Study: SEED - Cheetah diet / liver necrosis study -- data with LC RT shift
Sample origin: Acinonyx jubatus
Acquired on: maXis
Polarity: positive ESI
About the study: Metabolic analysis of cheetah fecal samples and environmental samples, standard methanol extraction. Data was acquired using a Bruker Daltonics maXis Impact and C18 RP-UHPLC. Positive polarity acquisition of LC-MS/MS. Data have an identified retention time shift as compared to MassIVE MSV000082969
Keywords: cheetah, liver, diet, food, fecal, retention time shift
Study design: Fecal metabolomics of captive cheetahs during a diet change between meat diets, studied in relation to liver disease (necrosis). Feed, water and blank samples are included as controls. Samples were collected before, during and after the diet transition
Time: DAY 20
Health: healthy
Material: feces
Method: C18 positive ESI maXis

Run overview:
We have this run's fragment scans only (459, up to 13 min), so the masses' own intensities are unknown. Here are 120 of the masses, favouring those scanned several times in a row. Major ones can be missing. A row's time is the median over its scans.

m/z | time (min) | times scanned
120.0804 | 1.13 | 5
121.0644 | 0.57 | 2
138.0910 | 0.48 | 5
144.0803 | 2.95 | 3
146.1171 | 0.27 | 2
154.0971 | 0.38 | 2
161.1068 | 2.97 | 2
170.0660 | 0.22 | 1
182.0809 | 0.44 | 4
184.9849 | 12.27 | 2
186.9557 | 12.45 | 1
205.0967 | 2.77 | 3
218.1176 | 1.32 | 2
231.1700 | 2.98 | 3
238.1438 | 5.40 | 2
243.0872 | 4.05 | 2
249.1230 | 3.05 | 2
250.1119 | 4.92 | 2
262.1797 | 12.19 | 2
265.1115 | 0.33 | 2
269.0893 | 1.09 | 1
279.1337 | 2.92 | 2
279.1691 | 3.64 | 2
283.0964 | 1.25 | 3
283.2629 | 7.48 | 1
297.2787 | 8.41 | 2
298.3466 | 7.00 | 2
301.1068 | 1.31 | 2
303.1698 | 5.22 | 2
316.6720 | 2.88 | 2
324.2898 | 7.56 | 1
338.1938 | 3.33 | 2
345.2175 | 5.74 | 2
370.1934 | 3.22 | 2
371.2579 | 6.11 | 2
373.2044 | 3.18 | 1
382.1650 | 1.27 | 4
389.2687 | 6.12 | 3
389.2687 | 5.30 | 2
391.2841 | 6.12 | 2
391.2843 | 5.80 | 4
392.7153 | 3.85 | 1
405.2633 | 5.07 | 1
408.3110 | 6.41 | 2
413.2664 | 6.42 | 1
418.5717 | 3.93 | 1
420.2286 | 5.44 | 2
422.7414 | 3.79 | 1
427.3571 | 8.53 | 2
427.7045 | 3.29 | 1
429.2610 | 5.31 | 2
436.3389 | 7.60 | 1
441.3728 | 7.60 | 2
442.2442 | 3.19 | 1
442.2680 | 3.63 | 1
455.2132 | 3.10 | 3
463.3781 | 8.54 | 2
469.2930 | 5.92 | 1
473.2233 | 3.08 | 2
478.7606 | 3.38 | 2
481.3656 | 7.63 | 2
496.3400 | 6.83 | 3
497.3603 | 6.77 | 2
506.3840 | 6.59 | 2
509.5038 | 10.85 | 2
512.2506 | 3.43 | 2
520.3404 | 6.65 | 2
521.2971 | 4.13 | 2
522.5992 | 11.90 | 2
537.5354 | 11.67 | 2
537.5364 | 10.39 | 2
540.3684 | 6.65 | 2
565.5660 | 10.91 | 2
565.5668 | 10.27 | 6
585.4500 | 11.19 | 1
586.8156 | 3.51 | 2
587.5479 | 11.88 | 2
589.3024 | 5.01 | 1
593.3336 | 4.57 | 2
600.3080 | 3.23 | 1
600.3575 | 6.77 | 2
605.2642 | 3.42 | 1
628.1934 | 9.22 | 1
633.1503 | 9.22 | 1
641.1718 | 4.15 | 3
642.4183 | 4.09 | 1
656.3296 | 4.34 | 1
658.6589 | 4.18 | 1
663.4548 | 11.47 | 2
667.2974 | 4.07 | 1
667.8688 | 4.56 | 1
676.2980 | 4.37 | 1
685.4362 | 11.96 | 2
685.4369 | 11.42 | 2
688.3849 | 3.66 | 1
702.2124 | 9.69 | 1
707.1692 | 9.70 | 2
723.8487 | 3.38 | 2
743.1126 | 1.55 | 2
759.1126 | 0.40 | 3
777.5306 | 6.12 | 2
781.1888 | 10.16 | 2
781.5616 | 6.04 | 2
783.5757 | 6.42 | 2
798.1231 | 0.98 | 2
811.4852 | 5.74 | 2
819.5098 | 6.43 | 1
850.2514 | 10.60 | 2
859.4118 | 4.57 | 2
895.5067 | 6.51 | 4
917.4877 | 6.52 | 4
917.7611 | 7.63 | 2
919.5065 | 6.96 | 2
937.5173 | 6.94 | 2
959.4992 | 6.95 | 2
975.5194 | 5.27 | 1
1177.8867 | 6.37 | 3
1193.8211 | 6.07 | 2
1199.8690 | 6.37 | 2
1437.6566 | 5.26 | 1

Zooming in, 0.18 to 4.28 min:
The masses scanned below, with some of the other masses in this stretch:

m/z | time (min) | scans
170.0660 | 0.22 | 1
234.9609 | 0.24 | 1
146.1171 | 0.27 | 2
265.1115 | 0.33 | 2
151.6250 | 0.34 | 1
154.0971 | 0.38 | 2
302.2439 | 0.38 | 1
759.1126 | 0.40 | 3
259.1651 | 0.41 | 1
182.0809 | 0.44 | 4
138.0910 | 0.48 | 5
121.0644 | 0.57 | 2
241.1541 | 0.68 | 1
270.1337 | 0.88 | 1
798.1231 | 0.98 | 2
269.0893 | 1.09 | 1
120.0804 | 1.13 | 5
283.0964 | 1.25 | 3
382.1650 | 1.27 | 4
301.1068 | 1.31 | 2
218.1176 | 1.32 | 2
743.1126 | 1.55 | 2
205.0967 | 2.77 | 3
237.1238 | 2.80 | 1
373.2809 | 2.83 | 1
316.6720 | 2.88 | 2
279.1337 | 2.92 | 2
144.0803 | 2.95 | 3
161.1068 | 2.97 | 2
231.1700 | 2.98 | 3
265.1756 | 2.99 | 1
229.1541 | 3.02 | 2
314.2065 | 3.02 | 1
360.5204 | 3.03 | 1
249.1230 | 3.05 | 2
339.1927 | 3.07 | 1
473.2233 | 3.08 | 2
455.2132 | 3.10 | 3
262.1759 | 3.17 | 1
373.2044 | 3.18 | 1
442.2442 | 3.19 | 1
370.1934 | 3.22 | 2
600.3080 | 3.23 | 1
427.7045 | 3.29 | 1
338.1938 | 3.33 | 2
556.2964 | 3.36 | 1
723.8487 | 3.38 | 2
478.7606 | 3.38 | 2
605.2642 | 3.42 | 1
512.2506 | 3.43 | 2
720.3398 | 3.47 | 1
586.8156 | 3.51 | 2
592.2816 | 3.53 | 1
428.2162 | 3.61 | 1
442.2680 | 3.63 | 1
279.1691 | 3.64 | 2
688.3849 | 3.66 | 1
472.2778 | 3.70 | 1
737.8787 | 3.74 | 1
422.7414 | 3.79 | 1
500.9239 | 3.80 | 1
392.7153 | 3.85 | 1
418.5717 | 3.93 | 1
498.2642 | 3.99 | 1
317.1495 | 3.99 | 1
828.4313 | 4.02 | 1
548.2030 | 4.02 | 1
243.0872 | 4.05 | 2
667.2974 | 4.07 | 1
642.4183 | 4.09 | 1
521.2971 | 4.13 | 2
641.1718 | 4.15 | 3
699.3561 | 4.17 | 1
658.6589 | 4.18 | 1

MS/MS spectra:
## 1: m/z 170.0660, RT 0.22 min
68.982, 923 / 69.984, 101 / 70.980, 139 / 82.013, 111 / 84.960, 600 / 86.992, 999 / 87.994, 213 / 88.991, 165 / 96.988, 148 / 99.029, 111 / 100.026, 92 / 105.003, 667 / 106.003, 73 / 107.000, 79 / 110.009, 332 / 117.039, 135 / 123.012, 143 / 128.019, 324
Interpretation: Neutral losses: C3H6 to 128.019. No formula scored well. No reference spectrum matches.

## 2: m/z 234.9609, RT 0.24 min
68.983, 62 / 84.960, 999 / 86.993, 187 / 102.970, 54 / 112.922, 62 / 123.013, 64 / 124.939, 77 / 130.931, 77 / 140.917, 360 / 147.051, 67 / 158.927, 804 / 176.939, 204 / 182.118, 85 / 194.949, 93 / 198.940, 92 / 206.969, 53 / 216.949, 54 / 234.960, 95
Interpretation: Likely inorganic or metal-containing ion. Estimated probability 0.80.

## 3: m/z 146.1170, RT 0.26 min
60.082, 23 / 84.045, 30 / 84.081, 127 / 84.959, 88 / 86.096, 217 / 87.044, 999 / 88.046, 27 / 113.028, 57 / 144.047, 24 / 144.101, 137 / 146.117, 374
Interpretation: Neutral losses: C3H9N to 87.044, C2H4O2 to 86.096. Assigned ions: 87.044 C4H7O2+, 86.096 C5H12N+, 84.081 C5H10N+. [M]+ of C7H16NO2; best candidate, uncertain: Acetylcholine, CC(=O)OCC[N+](C)(C)C. Estimated probability 0.57.
Chance of each structure for C7H16NO2 [M]+:
  Acetylcholine, CC(=O)OCC[N+](C)(C)C 0.57
  Deoxycarnitine, C[N+](C)(C)CCCC(=O)O 0.09
  something else 0.34

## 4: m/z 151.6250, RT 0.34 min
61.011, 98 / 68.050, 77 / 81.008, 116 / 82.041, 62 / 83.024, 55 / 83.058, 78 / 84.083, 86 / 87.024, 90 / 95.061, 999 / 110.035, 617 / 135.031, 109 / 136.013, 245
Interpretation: No formula scored well. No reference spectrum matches.

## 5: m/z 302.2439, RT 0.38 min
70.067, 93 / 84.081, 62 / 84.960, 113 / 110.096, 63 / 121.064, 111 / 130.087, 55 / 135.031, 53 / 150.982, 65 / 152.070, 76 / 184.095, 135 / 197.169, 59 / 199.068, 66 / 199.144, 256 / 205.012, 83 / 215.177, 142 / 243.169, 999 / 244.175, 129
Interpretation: Neutral losses: C3H9N to 243.169. Ion formula probably C15H32N3O3+. This scan alone may not settle the call. Estimated probability 0.67.

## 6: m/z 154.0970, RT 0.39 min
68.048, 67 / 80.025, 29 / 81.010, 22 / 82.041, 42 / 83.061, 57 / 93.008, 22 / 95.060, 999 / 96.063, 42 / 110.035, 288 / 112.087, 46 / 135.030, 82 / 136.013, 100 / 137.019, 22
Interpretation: Fragments: 112.087 C5H10N3+, 110.035 C4H4N3O+, 95.060 C5H7N2+, 83.061 C4H7N2+. [M+H]+ of C7H11N3O; a weak lead is N-Acetylhistamine, CC(=O)NCCc1c[nH]cn1 or something close to it. Estimated probability 0.56.
Chance of each structure for C7H11N3O [M+H]+:
  N-Acetylhistamine, CC(=O)NCCc1c[nH]cn1 0.47
  something else 0.53

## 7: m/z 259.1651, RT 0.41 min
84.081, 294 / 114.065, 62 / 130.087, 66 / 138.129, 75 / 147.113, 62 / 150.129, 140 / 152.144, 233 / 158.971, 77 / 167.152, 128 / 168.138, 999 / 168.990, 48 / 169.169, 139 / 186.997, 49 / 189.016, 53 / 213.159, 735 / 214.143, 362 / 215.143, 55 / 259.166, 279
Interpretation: Neutral losses: CH3NO to 214.143, CH2O2 to 213.159. Ion C12H23N2O4+, likely [M+H]+ of C12H22N2O4; structure open. This scan alone may not settle the call. Estimated probability 0.82.

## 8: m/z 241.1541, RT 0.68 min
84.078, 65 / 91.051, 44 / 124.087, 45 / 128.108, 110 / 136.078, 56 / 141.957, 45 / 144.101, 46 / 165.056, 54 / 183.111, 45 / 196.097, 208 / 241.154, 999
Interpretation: Ion C12H21N2O3+, likely [M+H]+ of C12H20N2O3; structure open. This scan alone may not settle the call. Estimated probability 0.83.

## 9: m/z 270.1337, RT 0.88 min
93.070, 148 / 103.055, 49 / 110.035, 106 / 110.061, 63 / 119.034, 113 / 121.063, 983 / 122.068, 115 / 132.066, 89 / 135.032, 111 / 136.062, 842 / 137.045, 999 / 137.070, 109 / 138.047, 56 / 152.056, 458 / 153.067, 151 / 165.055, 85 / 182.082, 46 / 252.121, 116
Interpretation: The ion is C13H20NO5+. This scan alone may not settle the call.

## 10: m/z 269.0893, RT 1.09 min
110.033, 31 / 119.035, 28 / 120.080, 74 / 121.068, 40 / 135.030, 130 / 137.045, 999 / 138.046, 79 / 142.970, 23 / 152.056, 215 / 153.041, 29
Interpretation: Likely Inosine, O=c1nc[nH]c2c1ncn2C1OC(CO)C(O)C1O (C10H12N4O5, [M+H]+). Estimated probability 0.79. Likely class: Purine nucleosides.
Chance of each structure for C10H12N4O5 [M+H]+:
  Inosine, O=c1nc[nH]c2c1ncn2C1OC(CO)C(O)C1O 0.79
  Allopurinol riboside, OCC1OC(n2ncc3c(O)ncnc32)C(O)C1O 0.04
  something else 0.17

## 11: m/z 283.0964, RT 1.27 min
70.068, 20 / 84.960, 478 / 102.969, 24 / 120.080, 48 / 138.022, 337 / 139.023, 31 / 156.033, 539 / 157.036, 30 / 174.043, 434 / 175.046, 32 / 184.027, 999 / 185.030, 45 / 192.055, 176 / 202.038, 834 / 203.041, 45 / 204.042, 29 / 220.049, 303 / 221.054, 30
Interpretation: Probably not a sample metabolite as such: calcium adduct ion, CaC11H19N2O4+. Estimated probability 0.78.

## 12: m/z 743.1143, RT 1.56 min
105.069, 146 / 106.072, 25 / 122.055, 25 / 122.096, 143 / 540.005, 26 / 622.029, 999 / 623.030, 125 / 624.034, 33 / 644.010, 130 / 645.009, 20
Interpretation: Small ions: 122.096 C8H12N+, 105.069 C8H9+. No formula scored well. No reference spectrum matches.

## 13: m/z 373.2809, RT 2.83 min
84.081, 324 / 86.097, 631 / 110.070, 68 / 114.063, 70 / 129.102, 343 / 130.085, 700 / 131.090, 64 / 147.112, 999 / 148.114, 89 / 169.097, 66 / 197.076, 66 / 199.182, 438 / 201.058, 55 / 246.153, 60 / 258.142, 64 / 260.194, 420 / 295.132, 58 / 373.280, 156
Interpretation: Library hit: isoleucylisoleucyllysine; C18H36N4O4; [M+H]+; C(N)(C(=O)NC(C(=O)NC(CCCCN)C(=O)O)C(C)CC)C(C)CC. No standard was run, so an isomer is possible.

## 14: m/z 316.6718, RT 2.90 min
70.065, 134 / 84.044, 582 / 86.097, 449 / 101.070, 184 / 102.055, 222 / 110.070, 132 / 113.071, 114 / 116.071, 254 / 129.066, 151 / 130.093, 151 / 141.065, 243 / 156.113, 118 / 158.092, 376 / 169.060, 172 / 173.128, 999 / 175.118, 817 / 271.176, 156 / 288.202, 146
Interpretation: Small ions: 116.071 C5H10NO2+, 102.055 C4H8NO2+, 101.070 C4H9N2O+, 86.097 C5H12N+, 84.044 C4H6NO+. No formula scored well. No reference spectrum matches.

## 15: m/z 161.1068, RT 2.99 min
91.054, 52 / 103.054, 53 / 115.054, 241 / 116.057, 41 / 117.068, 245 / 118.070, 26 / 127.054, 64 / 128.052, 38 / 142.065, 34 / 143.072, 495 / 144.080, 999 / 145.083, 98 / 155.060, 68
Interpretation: Neutral losses: NH3 to 144.080. Likely Tryptamine, NCCc1c[nH]c2ccccc12 (C10H12N2, [M+H]+). Estimated probability 0.83. Likely class: Indoles and derivatives.
Chance of each structure for C10H12N2 [M+H]+:
  Tryptamine, NCCc1c[nH]c2ccccc12 0.83
  something else 0.17

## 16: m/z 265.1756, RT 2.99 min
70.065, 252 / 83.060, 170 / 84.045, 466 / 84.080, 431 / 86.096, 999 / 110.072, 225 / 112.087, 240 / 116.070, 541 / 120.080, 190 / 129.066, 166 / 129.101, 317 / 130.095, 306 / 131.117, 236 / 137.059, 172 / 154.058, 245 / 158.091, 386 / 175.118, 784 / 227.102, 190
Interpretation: Small ions: 116.070 C5H10NO2+, 86.096 C5H12N+, 84.080 C5H10N+, 70.065 C4H8N+. No formula scored well. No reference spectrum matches.

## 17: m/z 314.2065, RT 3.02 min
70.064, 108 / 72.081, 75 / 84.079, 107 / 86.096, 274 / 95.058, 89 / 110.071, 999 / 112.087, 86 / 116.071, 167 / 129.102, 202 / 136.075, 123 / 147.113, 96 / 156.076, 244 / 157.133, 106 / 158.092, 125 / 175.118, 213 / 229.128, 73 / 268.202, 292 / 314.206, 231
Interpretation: Ion formula probably C15H28N3O4+. This ion alone may not settle the call. Estimated probability 0.85.

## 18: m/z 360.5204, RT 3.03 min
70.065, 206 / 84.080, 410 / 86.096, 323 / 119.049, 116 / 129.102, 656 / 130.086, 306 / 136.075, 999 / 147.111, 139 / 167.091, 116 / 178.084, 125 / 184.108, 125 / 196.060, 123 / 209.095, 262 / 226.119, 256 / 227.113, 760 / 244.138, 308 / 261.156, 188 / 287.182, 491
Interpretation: Small ions: 147.111 C6H15N2O2+, 86.096 C5H12N+, 84.080 C5H10N+, 70.065 C4H8N+. No formula scored well. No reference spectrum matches.

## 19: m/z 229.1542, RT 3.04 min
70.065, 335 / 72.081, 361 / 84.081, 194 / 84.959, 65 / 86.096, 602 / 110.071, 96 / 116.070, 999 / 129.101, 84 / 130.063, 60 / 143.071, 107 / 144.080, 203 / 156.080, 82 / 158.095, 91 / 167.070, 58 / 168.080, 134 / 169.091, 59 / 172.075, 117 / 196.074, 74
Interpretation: Ion C11H21N2O3+, likely [M+H]+ of C11H20N2O3; structure open. Estimated probability 0.83. Likely class: Carboxylic acids and derivatives.
Chance of each structure for C11H20N2O3 [M+H]+:
  Leucylproline, CC(C)CC(N)C(=O)N1CCCC1C(=O)O 0.15
  something else 0.85

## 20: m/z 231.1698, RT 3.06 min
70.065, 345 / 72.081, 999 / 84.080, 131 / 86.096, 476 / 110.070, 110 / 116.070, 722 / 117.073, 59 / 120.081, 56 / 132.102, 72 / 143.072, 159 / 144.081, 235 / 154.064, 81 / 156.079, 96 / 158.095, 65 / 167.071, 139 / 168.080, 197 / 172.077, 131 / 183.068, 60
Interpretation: Ion C11H23N2O3+, likely [M+H]+ of C11H22N2O3; structure open. Estimated probability 0.92. Likely class: Carboxylic acids and derivatives.

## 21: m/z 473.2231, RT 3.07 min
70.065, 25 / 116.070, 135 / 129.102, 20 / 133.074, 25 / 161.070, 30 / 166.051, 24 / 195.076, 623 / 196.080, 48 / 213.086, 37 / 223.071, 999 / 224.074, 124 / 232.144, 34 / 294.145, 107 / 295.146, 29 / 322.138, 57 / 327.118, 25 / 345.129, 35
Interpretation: Small ions: 116.070 C5H10NO2+. Candidate ion formulas, none certain: C20H33N4O9+ 0.08. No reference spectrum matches.

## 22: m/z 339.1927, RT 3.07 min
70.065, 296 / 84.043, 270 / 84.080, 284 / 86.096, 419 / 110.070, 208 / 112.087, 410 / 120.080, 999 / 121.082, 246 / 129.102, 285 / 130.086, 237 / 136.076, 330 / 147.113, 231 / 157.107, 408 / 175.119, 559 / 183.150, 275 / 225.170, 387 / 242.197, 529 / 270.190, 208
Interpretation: Small ions: 157.107 C6H13N4O+, 136.076 C8H10NO+, 120.080 C8H10N+, 86.096 C5H12N+, 70.065 C4H8N+. No formula scored well. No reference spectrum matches.

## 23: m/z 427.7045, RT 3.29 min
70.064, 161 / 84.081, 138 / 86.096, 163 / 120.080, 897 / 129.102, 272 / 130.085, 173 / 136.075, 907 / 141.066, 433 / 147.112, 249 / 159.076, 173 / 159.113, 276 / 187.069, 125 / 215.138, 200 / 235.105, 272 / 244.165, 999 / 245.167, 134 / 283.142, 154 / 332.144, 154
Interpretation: Small ions: 147.112 C6H15N2O2+, 120.080 C8H10N+, 86.096 C5H12N+, 84.081 C5H10N+, 70.064 C4H8N+. No formula scored well. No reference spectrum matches.

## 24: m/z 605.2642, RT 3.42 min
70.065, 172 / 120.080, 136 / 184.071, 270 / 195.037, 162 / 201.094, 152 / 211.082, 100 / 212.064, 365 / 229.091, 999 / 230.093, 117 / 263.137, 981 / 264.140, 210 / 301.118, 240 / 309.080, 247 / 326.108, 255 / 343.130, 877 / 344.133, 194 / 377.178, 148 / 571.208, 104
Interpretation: Assigned ions: 326.108 C12H16N5O6+, 184.071 C7H10N3O3+, 120.080 C8H10N+, 70.065 C4H8N+. Ion C26H37N8O9+, likely [M+H]+ of C26H36N8O9; structure open. Estimated probability 0.92. Likely class: Polypeptides.
Chance of each structure for C26H36N8O9 [M+H]+:
  NC(=O)CC(N)C(=O)NC(CC(N)=O)C(=O)NC(CC(N)=O)C(=O)N1CCCC1C(=O)NC(Cc1ccccc1)C(=O)O (in silico) 0.23
  something else 0.77

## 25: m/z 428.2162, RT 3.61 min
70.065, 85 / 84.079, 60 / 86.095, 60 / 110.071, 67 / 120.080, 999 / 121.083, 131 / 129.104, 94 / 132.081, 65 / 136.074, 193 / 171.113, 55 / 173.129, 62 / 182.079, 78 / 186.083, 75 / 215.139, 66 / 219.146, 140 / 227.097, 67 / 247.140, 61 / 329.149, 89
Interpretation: Assigned ions: 329.149 C18H21N2O4+, 120.080 C8H10N+, 110.071 C5H8N3+, 70.065 C4H8N+. Ion C23H30N3O5+, likely [M+H]+ of C23H29N3O5; structure open. Estimated probability 0.92.
Chance of each structure for C23H29N3O5 [M+H]+:
  Val-Phe-Tyr, CC(C)C(N)C(=O)NC(Cc1ccccc1)C(=O)NC(Cc1ccc(O)cc1)C(=O)O 0.55
  Phe-Val-Tyr, CC(C)C(NC(=O)C(N)Cc1ccccc1)C(=O)NC(Cc1ccc(O)cc1)C(=O)O 0.15
  something else 0.30

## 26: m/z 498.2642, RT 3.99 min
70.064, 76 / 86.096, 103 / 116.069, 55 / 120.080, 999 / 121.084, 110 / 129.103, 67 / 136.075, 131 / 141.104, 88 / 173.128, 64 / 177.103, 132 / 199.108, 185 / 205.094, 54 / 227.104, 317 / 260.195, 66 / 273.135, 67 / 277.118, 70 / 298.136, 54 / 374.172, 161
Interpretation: Small ions: 129.103 C6H13N2O+, 120.080 C8H10N+, 116.069 C5H10NO2+, 86.096 C5H12N+, 70.064 C4H8N+. No formula scored well. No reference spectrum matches.

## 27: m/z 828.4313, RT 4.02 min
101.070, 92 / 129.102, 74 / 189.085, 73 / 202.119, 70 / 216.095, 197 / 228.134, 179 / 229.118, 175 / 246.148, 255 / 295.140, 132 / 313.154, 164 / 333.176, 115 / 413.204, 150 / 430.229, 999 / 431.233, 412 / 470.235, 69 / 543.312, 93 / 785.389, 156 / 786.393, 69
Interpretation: Small ions: 101.070 C4H9N2O+. No formula scored well. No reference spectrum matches.

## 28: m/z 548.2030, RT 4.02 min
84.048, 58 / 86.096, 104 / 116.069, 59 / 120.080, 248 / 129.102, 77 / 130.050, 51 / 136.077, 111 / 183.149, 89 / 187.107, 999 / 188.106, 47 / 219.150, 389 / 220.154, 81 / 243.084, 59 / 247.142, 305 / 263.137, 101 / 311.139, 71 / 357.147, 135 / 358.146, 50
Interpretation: Ion C29H30N3O8+, likely [M+H]+ of C29H29N3O8; structure open. This scan alone may not settle the call. Estimated probability 0.76.
Chance of each structure for C29H29N3O8 [M+H]+:
  CC(=O)NC1Cc2ccc(cc2)Oc2cc(ccc2O)CC(C(=O)O)N=C(O)C(Cc2ccc(O)cc2)N=C1O 0.13
  CC(=O)NC1Cc2cccc(c2)Oc2cc(ccc2O)CC(C(=O)O)NC(=O)C(Cc2ccc(O)cc2)NC1=O 0.11
  something else 0.76

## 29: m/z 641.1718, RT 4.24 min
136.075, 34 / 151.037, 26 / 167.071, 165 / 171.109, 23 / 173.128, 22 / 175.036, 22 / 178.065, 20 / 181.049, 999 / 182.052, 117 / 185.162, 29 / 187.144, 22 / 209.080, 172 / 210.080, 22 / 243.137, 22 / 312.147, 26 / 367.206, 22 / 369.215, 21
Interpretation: Ion formula probably C28H33O17+. This ion alone may not settle the call. Estimated probability 0.64.

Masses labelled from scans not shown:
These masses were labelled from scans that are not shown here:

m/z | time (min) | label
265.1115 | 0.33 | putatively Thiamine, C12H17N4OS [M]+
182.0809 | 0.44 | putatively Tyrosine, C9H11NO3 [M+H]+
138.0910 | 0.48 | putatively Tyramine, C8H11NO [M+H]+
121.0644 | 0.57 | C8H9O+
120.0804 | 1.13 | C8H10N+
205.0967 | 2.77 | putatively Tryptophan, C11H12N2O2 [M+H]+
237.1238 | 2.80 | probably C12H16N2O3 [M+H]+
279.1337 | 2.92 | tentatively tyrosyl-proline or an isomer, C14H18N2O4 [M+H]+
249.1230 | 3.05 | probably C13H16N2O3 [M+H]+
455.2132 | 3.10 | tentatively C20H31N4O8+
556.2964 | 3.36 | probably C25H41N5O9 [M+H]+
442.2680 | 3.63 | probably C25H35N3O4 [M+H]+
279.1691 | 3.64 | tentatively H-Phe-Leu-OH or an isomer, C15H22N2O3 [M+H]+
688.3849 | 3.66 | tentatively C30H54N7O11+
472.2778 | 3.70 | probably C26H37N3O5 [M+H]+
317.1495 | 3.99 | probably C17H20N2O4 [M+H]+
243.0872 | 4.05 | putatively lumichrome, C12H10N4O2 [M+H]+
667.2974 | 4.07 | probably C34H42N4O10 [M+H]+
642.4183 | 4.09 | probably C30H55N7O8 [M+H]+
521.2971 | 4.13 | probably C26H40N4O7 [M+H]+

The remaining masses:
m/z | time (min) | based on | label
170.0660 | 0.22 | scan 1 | no label
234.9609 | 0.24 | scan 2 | probably an inorganic or metal-containing ion
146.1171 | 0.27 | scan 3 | tentatively Acetylcholine, C7H16NO2 [M]+
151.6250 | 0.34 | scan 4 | no label
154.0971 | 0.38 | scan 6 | tentatively N-Acetylhistamine or an isomer, C7H11N3O [M+H]+
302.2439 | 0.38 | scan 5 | tentatively C15H32N3O3+
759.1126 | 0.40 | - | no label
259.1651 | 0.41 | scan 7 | probably C12H22N2O4 [M+H]+
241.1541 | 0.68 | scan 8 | probably C12H20N2O3 [M+H]+
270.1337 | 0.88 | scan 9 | probably C13H20NO5+
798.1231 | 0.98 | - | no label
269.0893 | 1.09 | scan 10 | likely Inosine, C10H12N4O5 [M+H]+
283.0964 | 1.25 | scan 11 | probably a calcium adduct ion
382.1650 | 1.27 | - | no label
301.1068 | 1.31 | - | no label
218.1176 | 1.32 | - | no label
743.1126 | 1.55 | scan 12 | no label
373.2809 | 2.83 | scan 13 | putatively isoleucylisoleucyllysine or an isomer, C18H36N4O4 [M+H]+
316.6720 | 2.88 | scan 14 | no label
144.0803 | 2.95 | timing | probably [M+H-NH3]+ of the molecule that gives 161.1068 (likely Tryptamine)
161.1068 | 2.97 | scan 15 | likely Tryptamine, C10H12N2 [M+H]+
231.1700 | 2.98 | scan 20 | probably C11H22N2O3 [M+H]+
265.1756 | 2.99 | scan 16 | no label
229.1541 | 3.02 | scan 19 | probably C11H20N2O3 [M+H]+
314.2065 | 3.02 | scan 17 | tentatively C15H28N3O4+
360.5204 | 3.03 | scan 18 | no label
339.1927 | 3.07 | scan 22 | no label
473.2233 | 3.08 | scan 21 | no label
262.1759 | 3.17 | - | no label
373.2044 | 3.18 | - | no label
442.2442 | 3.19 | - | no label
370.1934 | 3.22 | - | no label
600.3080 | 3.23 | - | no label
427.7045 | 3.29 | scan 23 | no label
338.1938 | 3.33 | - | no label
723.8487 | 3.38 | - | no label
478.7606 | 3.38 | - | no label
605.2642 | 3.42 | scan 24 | probably C26H36N8O9 [M+H]+
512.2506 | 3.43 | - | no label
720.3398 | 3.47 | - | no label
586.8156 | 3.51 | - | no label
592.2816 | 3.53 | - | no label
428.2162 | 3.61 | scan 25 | probably C23H29N3O5 [M+H]+
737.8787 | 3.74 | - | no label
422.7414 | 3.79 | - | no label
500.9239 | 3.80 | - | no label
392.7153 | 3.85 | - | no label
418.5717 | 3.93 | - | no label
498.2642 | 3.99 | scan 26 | no label
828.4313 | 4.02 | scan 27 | no label
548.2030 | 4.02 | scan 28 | probably C29H29N3O8 [M+H]+
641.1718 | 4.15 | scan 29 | tentatively C28H33O17+
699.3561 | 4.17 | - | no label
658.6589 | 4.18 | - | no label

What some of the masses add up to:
- At 2.97 min, 2 masses probably come from one molecule, likely Tryptamine (C10H12N2): 161.1068 [M+H]+ and 144.0803 [M+H-NH3]+.